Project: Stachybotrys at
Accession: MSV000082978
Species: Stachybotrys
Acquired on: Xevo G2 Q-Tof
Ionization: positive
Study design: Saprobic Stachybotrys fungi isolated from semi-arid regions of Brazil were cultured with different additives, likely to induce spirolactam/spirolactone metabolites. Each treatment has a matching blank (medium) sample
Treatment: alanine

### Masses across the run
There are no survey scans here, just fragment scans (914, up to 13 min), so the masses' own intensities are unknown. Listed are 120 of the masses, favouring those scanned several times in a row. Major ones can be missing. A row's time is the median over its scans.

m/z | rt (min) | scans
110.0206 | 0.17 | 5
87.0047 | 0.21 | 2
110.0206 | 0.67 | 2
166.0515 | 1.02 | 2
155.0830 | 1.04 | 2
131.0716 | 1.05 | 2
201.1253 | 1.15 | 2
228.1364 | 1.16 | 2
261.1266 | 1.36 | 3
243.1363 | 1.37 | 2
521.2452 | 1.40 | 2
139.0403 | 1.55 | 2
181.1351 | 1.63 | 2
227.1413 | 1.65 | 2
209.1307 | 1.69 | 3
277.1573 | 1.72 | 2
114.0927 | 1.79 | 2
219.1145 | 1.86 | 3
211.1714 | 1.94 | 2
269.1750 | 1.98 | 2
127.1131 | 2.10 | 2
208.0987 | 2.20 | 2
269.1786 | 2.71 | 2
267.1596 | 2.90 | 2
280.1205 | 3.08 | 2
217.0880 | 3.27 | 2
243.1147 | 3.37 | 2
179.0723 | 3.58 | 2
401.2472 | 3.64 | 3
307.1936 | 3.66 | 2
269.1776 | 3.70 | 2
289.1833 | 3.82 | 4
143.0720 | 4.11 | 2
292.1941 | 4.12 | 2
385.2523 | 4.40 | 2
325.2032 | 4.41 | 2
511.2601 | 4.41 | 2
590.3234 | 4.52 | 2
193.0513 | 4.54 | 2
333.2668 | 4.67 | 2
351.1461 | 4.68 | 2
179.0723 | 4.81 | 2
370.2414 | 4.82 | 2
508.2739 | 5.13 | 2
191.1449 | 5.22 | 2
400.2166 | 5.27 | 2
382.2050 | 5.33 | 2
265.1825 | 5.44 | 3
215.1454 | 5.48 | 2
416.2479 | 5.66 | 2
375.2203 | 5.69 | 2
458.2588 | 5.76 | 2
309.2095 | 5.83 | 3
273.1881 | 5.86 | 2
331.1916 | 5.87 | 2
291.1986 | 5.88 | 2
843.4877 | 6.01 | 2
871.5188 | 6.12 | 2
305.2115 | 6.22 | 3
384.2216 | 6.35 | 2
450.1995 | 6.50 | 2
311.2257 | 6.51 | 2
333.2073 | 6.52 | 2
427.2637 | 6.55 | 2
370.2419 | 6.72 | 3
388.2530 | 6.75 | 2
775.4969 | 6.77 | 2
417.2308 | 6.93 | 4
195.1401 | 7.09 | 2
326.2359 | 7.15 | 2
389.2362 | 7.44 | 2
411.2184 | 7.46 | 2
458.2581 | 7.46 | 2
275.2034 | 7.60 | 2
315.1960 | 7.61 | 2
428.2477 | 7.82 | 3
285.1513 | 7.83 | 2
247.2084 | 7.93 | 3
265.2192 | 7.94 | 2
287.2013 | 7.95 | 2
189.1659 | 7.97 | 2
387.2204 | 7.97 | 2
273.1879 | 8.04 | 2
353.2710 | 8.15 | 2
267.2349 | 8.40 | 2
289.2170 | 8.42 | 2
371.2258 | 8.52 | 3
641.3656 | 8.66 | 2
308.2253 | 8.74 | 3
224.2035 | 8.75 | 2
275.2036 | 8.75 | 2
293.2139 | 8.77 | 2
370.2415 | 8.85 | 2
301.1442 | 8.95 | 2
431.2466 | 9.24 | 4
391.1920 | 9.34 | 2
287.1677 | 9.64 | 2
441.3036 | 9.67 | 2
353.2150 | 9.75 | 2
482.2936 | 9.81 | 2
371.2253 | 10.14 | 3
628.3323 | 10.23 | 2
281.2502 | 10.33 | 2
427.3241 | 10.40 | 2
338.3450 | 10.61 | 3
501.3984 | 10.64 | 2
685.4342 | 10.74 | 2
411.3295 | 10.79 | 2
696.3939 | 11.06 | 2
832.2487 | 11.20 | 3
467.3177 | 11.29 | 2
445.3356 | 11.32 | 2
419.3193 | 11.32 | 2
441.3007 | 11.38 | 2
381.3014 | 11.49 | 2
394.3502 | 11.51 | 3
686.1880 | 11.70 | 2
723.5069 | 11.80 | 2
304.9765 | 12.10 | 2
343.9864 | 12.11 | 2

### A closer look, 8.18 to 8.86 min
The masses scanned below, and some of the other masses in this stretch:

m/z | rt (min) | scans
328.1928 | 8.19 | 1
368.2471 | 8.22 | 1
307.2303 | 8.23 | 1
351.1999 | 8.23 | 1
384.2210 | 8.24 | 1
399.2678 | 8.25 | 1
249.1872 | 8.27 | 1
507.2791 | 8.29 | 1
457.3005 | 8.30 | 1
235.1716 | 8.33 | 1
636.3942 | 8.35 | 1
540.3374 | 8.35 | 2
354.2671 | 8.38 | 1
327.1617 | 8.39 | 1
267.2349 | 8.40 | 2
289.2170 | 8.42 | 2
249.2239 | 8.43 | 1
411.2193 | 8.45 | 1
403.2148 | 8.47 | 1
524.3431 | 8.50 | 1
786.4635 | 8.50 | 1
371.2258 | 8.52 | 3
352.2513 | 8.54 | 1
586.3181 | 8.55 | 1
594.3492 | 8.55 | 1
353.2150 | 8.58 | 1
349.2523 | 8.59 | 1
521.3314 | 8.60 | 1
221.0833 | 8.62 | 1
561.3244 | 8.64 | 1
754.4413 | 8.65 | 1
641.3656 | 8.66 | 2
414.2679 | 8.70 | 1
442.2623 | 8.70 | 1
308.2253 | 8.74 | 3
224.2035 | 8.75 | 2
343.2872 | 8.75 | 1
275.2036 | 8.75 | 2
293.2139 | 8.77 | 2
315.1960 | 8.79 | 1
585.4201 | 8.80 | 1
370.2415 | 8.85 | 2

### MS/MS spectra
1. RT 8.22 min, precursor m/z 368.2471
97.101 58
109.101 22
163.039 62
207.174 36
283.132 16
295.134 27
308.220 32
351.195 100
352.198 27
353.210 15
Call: Ion formula probably C20H34NO5+. This scan alone may not settle the call.
Structure candidates for C20H30O5 [M+NH4]+, most likely first: 14-deoxy-11-hydroxyandrographolide, C=C1CCC2C(C)(CO)C(O)CCC2(C)C1C(O)CC1=CCOC1=O, p=0.07; C=C1CCC2C(C)(CO)C(O)CCC2(C)C1CC(O)C1=CCOC1=O, p=0.07; C=C1CCC2C(C)(CO)C(O)CCC2(C)C1CCC1=C(O)COC1=O, p=0.04; not listed, p=0.82
Assigned peaks: 308.220 = C18H30NO3+; 207.174 = C14H23O+; 163.039 = C9H7O3+; 109.101 = C8H13+; 97.101 = C7H13+

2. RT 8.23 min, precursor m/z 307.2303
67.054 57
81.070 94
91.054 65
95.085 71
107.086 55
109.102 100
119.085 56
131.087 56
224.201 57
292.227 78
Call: Likely formula C19H30O3 ([M+H]+, ion C19H31O3+).

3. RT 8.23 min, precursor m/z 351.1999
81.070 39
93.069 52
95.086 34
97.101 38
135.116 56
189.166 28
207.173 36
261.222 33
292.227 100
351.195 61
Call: Fragments with one fitting formula: 135.116 C10H15+, 97.101 C7H13+, 95.086 C7H11+, 93.069 C7H9+, 81.070 C6H9+.

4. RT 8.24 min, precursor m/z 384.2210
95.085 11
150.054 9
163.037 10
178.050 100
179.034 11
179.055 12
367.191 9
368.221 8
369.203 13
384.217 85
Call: Likely formula C23H29NO4 ([M+H]+, ion C23H30NO4+).
Assigned peaks: 384.217 = C23H30NO4+ precursor; 367.191 = C23H27O4+; 179.034 = C9H7O4+; 178.050 = C9H8NO3+; 150.054 = C8H8NO2+; 95.085 = C7H11+

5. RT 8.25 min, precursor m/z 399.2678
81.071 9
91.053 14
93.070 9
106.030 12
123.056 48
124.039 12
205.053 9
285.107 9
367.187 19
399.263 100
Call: Fragments with one fitting formula: 93.070 C7H9+.

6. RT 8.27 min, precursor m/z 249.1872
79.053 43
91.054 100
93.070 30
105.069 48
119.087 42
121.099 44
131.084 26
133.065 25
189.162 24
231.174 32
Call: Ion formula C16H25O2+; adduct and structure open.
Assigned peaks: 231.174 = C16H23O+; 133.065 = C9H9O+; 105.069 = C8H9+; 93.070 = C7H9+; 91.054 = C7H7+; 79.053 = C6H7+

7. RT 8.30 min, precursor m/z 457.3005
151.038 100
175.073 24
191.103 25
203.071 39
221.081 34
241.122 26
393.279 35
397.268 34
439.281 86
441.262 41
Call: Ion formula probably C28H41O5+.
Assigned peaks: 441.262 = C27H37O5+; 439.281 = C28H39O4+; 393.279 = C27H37O2+; 241.122 = C16H17O2+; 221.081 = C12H13O4+; 203.071 = C12H11O3+; 151.038 = C8H7O3+

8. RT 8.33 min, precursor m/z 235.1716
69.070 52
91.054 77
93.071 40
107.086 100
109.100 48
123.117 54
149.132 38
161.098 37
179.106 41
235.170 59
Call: Likely formula C15H22O2 ([M+H]+, ion C15H23O2+).
Structure candidates for C15H22O2 [M+H]+, most likely first: Valerenic acid, CC(=CC1CCC(C)C2CCC(C)=C12)C(=O)O, p=0.27; CC(C)=CCCC(C)=CCC1OC(=O)C=C1C, p=0.11; 3,7,11-trimethyldodeca-2,4,6,10-tetraenoic acid, CC(C)=CCCC(C)=CC=CC(C)=CC(=O)O, p=0.04; not listed, p=0.58
Assigned peaks: 235.170 = C15H23O2+ precursor; 179.106 = C11H15O2+; 149.132 = C11H17+; 123.117 = C9H15+; 109.100 = C8H13+; 107.086 = C8H11+; 93.071 = C7H9+; 91.054 = C7H7+; 69.070 = C5H9+

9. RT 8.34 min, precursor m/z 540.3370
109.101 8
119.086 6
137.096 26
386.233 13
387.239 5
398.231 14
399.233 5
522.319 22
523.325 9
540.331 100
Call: Ion formula C32H46NO6+; adduct and structure open. Class: Isoindoles and derivatives.
Assigned peaks: 540.331 = C32H46NO6+ precursor; 522.319 = C32H44NO5+; 398.231 = C24H32NO4+; 386.233 = C23H32NO4+; 137.096 = C9H13O+; 119.086 = C9H11+; 109.101 = C8H13+

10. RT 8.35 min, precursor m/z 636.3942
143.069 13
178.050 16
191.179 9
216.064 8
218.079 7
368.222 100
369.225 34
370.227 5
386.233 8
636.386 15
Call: Formula candidates: C38H54NO7+, score 0.20.

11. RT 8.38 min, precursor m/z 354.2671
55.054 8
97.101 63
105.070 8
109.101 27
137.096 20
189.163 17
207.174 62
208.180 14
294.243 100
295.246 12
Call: Likely formula C20H35NO4 ([M+H]+, ion C20H36NO4+).
Assigned peaks: 294.243 = C18H32NO2+; 207.174 = C14H23O+; 189.163 = C14H21+; 137.096 = C9H13O+; 109.101 = C8H13+; 105.070 = C8H9+; 97.101 = C7H13+; 55.054 = C4H7+

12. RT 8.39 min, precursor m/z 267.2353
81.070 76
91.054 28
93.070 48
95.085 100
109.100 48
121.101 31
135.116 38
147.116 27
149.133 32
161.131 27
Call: Ion formula C17H31O2+; adduct and structure open.
Assigned peaks: 149.133 = C11H17+; 135.116 = C10H15+; 121.101 = C9H13+; 109.100 = C8H13+; 95.085 = C7H11+; 93.070 = C7H9+; 91.054 = C7H7+; 81.070 = C6H9+

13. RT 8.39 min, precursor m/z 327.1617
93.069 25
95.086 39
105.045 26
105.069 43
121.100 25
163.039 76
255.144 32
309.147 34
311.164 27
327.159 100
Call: Ion formula C20H23O4+; adduct and structure open.
Assigned peaks: 327.159 = C20H23O4+ precursor; 309.147 = C20H21O3+; 163.039 = C9H7O3+; 121.100 = C9H13+; 105.069 = C8H9+; 95.086 = C7H11+; 93.069 = C7H9+

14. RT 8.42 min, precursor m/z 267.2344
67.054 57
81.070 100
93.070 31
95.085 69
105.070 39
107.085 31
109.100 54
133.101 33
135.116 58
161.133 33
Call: Ion formula C17H31O2+; adduct and structure open.
Assigned peaks: 135.116 = C10H15+; 133.101 = C10H13+; 109.100 = C8H13+; 107.085 = C8H11+; 105.070 = C8H9+; 95.085 = C7H11+; 93.070 = C7H9+; 81.070 = C6H9+; 67.054 = C5H7+

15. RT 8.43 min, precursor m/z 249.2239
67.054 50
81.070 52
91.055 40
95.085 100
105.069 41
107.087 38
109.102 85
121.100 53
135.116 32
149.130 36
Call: Ion formula C17H29O+; adduct and structure open.
Assigned peaks: 135.116 = C10H15+; 121.100 = C9H13+; 105.069 = C8H9+; 95.085 = C7H11+; 91.055 = C7H7+; 81.070 = C6H9+; 67.054 = C5H7+

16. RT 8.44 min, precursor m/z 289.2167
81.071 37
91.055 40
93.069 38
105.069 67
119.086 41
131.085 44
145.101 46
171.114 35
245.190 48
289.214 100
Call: Ion formula probably C19H29O2+. This scan alone may not settle the call.
Structure candidates for C19H28O2 [M+H]+, most likely first: 18-Methyl-19-nortestosterone, CCC12CCC3C4CCC(=O)C=C4CCC3C1CCC2O, p=0.04; Normethandrone, CC1(O)CCC2C3CCC4=CC(=O)CCC4C3CCC21C, p=0.03; CC12C=CC(=O)CC1CCC1C3CCCC3(CO)CCC12, p=0.03; not listed, p=0.90
Assigned peaks: 289.214 = C19H29O2+ precursor; 245.190 = C17H25O+; 145.101 = C11H13+; 131.085 = C10H11+; 119.086 = C9H11+; 105.069 = C8H9+; 93.069 = C7H9+; 91.055 = C7H7+; 81.071 = C6H9+

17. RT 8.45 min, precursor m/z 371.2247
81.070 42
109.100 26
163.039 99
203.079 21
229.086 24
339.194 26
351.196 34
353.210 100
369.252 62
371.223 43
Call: Likely formula C23H30O4 ([M+H]+, ion C23H31O4+).
Assigned peaks: 371.223 = C23H31O4+ precursor; 353.210 = C23H29O3+; 339.194 = C22H27O3+; 229.086 = C14H13O3+; 163.039 = C9H7O3+; 109.100 = C8H13+; 81.070 = C6H9+

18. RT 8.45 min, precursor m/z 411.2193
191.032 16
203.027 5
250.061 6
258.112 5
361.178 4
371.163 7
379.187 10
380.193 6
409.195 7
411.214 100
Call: Ion formula probably C23H32NaO5+. This scan alone may not settle the call.

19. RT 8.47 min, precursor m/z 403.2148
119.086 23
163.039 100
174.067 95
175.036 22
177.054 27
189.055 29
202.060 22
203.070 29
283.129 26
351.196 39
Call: Likely formula C23H30O6 ([M+H]+, ion C23H31O6+).
Assigned peaks: 203.070 = C12H11O3+; 189.055 = C11H9O3+; 177.054 = C10H9O3+; 174.067 = C11H10O2+•; 163.039 = C9H7O3+; 119.086 = C9H11+

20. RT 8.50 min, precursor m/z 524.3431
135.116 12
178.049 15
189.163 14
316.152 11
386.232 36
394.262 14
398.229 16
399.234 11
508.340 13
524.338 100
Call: Formula candidates: C32H46NO5+, score 0.37.

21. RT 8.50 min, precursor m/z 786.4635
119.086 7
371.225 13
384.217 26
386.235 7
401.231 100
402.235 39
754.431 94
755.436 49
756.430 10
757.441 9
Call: Losses from the precursor: CH4O to 754.431. Fragments with one fitting formula: 119.086 C9H11+.

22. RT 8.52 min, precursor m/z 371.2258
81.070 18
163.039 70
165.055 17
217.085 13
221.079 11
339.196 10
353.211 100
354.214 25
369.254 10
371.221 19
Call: Ion formula C23H31O4+; adduct and structure open.
Structure candidates, most likely first: Daurichromenic acid, CC(C)=CCCC(C)=CCCC1(C)C=Cc2c(cc(C)c(C(=O)O)c2O)O1 as [M+H]+, p=0.10; CC(C)=CCCC(C)=CCCC1(C)Oc2c(C=O)c(CO)cc(O)c2CC1O as [M+H-H2O]+, p=0.10; not listed, p=0.80
Assigned peaks: 371.221 = C23H31O4+ precursor; 353.211 = C23H29O3+; 339.196 = C22H27O3+; 221.079 = C12H13O4+; 217.085 = C13H13O3+; 165.055 = C9H9O3+; 163.039 = C9H7O3+; 81.070 = C6H9+

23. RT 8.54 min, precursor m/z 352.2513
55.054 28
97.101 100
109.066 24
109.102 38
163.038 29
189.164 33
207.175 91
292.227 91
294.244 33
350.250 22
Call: Ion formula C20H34NO4+; adduct and structure open.
Assigned peaks: 294.244 = C18H32NO2+; 292.227 = C18H30NO2+; 207.175 = C14H23O+; 189.164 = C14H21+; 163.038 = C9H7O3+; 109.102 = C8H13+; 97.101 = C7H13+; 55.054 = C4H7+

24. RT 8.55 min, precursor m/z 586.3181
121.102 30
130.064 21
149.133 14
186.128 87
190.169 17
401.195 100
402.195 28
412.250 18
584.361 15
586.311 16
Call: Fragments with one fitting formula: 149.133 C11H17+, 130.064 C9H8N+, 121.102 C9H13+.

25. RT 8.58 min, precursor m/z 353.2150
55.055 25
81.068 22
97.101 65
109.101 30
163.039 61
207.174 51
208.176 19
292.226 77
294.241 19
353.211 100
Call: Ion formula probably C23H29O3+.
Structure candidates for C23H28O3 [M+H]+, most likely first: C=C1CCC2C(C)CCCC2(C)C1COc1ccc2ccc(=O)oc2c1, p=0.15; not listed, p=0.85
Assigned peaks: 353.211 = C23H29O3+ precursor; 207.174 = C14H23O+; 163.039 = C9H7O3+; 109.101 = C8H13+; 97.101 = C7H13+; 55.055 = C4H7+

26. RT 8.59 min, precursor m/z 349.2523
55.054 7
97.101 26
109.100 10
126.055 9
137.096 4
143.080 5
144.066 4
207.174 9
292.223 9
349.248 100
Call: Likely formula C20H32N2O3 ([M+H]+, ion C20H33N2O3+).
Assigned peaks: 349.248 = C20H33N2O3+ precursor; 207.174 = C14H23O+; 143.080 = C6H11N2O2+; 137.096 = C9H13O+; 126.055 = C6H8NO2+; 109.100 = C8H13+; 97.101 = C7H13+; 55.054 = C4H7+

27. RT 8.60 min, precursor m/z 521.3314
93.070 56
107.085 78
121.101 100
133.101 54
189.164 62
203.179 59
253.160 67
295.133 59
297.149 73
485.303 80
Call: Losses from the precursor: 2 H2O to 485.303. Formula candidates: C33H45O5+, score 0.55. If C33H45O5+: assigned ions: 485.303 C33H41O3+, 297.149 C19H21O3+, 295.133 C19H19O3+, 253.160 C18H21O+, 203.179 C15H23+, 189.164 C14H21+, 133.101 C10H13+, 121.101 C9H13+, 107.085 C8H11+, 93.070 C7H9+.

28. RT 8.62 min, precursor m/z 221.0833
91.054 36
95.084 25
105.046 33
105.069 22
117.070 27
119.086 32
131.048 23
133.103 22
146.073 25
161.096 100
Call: Ion formula C12H13O4+; adduct and structure open.
Assigned peaks: 146.073 = C10H10O+•; 131.048 = C9H7O+; 119.086 = C9H11+; 117.070 = C9H9+; 105.069 = C8H9+; 91.054 = C7H7+

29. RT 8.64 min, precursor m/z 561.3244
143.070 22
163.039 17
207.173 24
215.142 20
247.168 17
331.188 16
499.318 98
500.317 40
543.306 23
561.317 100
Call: Losses from the precursor: H2O to 543.306.

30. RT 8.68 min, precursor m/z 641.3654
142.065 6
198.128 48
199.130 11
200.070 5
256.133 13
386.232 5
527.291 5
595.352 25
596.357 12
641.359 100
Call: Losses from the precursor: CH2O2 to 595.352. Fragments with one fitting formula: 142.065 C10H8N+.

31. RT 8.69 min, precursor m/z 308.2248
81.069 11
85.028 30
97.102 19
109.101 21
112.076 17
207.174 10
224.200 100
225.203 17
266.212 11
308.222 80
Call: Ion formula probably C18H30NO3+.
Assigned peaks: 308.222 = C18H30NO3+ precursor; 266.212 = C16H28NO2+; 224.200 = C14H26NO+; 207.174 = C14H23O+; 112.076 = C6H10NO+; 109.101 = C8H13+; 97.102 = C7H13+; 85.028 = C4H5O2+; 81.069 = C6H9+

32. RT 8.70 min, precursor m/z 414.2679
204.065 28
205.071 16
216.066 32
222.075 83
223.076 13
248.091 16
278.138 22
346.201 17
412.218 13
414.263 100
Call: Ion formula probably C25H36NO4+.
Structure candidates for C25H35NO4 [M+H]+, most likely first: CC(C)=CCCC(C)=CCCC(C)=CCc1c(O)cc2c(c1O)CN(CCO)C2=O, p=0.20; CCCCOc1c(OCC=C(C)CCC=C(C)C)c(=O)n(C)c2cc(OC)ccc12, p=0.07; CCCCOc1c(OCC=C(C)CCC=C(C)C)c2ccc(OC)cc2n(C)c1=O, p=0.05; CCCCn1c(=O)c(OCC=C(C)CCC=C(C)C)c(OC)c2ccc(OC)cc21, p=0.04; CCCCOc1ccc2c(OC)c(OCC=C(C)CCC=C(C)C)c(=O)n(C)c2c1, p=0.04; not listed, p=0.60
Assigned peaks: 414.263 = C25H36NO4+ precursor; 346.201 = C20H28NO4+; 278.138 = C15H20NO4+; 248.091 = C13H14NO4+; 222.075 = C11H12NO4+; 216.066 = C12H10NO3+; 204.065 = C11H10NO3+

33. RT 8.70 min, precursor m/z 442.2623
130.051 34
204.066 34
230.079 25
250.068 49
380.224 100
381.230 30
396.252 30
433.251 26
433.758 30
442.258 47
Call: Ion formula probably C26H36NO5+. This scan alone may not settle the call.

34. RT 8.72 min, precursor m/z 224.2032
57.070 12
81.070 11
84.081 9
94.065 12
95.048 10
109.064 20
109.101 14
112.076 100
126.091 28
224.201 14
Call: Likely formula C14H25NO ([M+H]+, ion C14H26NO+).
Assigned peaks: 224.201 = C14H26NO+ precursor; 126.091 = C7H12NO+; 112.076 = C6H10NO+; 109.101 = C8H13+; 109.064 = C7H9O+; 95.048 = C6H7O+; 94.065 = C6H8N+; 84.081 = C5H10N+; 81.070 = C6H9+; 57.070 = C4H9+

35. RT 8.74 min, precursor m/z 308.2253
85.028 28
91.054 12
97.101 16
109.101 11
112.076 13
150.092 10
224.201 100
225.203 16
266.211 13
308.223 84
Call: Ion formula probably C18H30NO3+.
Assigned peaks: 308.223 = C18H30NO3+ precursor; 266.211 = C16H28NO2+; 224.201 = C14H26NO+; 150.092 = C9H12NO+; 112.076 = C6H10NO+; 109.101 = C8H13+; 97.101 = C7H13+; 91.054 = C7H7+; 85.028 = C4H5O2+

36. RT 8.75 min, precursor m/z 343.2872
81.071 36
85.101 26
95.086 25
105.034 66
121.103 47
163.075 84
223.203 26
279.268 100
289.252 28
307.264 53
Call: Likely formula C20H38O4 ([M+H]+, ion C20H39O4+).
Assigned peaks: 307.264 = C20H35O2+; 289.252 = C20H33O+; 279.268 = C19H35O+; 105.034 = C7H5O+; 95.086 = C7H11+; 85.101 = C6H13+

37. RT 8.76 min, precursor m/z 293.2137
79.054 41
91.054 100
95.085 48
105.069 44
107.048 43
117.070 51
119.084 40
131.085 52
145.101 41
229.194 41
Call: Ion formula C18H29O3+; adduct and structure open.
Assigned peaks: 229.194 = C17H25+; 145.101 = C11H13+; 131.085 = C10H11+; 119.084 = C9H11+; 117.070 = C9H9+; 107.048 = C7H7O+; 105.069 = C8H9+; 95.085 = C7H11+; 91.054 = C7H7+; 79.054 = C6H7+

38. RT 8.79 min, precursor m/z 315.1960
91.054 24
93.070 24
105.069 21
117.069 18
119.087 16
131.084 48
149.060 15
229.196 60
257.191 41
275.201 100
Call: Ion formula probably C18H28NaO3+.
Assigned peaks: 275.201 = C18H27O2+; 257.191 = C18H25O+; 229.196 = C17H25+; 149.060 = C9H9O2+; 117.069 = C9H9+; 105.069 = C8H9+; 93.070 = C7H9+; 91.054 = C7H7+

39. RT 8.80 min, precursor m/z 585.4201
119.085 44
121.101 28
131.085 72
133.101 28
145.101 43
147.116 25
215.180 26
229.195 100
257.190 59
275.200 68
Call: Ion formula C36H57O6+; adduct and structure open.
Assigned peaks: 275.200 = C18H27O2+; 257.190 = C18H25O+; 229.195 = C17H25+; 215.180 = C16H23+; 147.116 = C11H15+; 145.101 = C11H13+; 133.101 = C10H13+; 131.085 = C10H11+; 121.101 = C9H13+; 119.085 = C9H11+

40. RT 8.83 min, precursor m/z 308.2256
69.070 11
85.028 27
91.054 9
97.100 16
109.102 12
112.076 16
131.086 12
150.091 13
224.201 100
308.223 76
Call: Ion formula probably C18H30NO3+.
Assigned peaks: 308.223 = C18H30NO3+ precursor; 224.201 = C14H26NO+; 150.091 = C9H12NO+; 131.086 = C10H11+; 112.076 = C6H10NO+; 109.102 = C8H13+; 91.054 = C7H7+; 85.028 = C4H5O2+; 69.070 = C5H9+

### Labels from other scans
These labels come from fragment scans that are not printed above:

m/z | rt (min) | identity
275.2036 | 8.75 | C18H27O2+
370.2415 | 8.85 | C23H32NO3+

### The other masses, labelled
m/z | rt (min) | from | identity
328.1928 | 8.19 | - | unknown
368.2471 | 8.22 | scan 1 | tentatively C20H34NO5+
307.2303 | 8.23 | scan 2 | probably C19H30O3 [M+H]+
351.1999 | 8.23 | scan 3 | unknown
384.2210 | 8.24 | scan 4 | probably C23H29NO4 [M+H]+
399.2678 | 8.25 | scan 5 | unknown
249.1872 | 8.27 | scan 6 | C16H25O2+
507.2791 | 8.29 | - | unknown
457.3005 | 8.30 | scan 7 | tentatively C28H41O5+
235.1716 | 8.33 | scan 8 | probably C15H22O2 [M+H]+
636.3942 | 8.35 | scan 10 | unknown
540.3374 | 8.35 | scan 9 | C32H46NO6+
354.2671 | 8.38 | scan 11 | probably C20H35NO4 [M+H]+
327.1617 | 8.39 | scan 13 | C20H23O4+
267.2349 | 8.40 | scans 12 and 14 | C17H31O2+
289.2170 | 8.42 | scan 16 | tentatively C19H29O2+
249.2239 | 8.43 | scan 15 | C17H29O+
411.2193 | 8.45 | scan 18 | tentatively C23H32NaO5+
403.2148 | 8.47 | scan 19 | probably C23H30O6 [M+H]+
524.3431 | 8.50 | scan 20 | unknown
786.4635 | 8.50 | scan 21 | unknown
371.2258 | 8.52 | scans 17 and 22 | probably C23H30O4 [M+H]+
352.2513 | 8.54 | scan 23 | C20H34NO4+
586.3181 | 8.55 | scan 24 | unknown
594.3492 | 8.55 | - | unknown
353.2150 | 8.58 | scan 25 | tentatively C23H29O3+
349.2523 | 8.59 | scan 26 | probably C20H32N2O3 [M+H]+
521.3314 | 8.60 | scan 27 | unknown
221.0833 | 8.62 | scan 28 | C12H13O4+
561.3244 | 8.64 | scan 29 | unknown
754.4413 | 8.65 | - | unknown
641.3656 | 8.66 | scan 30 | unknown
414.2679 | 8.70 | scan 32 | tentatively C25H36NO4+
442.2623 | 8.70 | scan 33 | tentatively C26H36NO5+
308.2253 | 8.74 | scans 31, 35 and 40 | tentatively C18H30NO3+
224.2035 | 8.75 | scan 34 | probably C14H25NO [M+H]+
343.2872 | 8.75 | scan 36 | probably C20H38O4 [M+H]+
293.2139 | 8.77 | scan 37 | C18H29O3+
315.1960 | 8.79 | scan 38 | tentatively C18H28NaO3+
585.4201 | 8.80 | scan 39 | C36H57O6+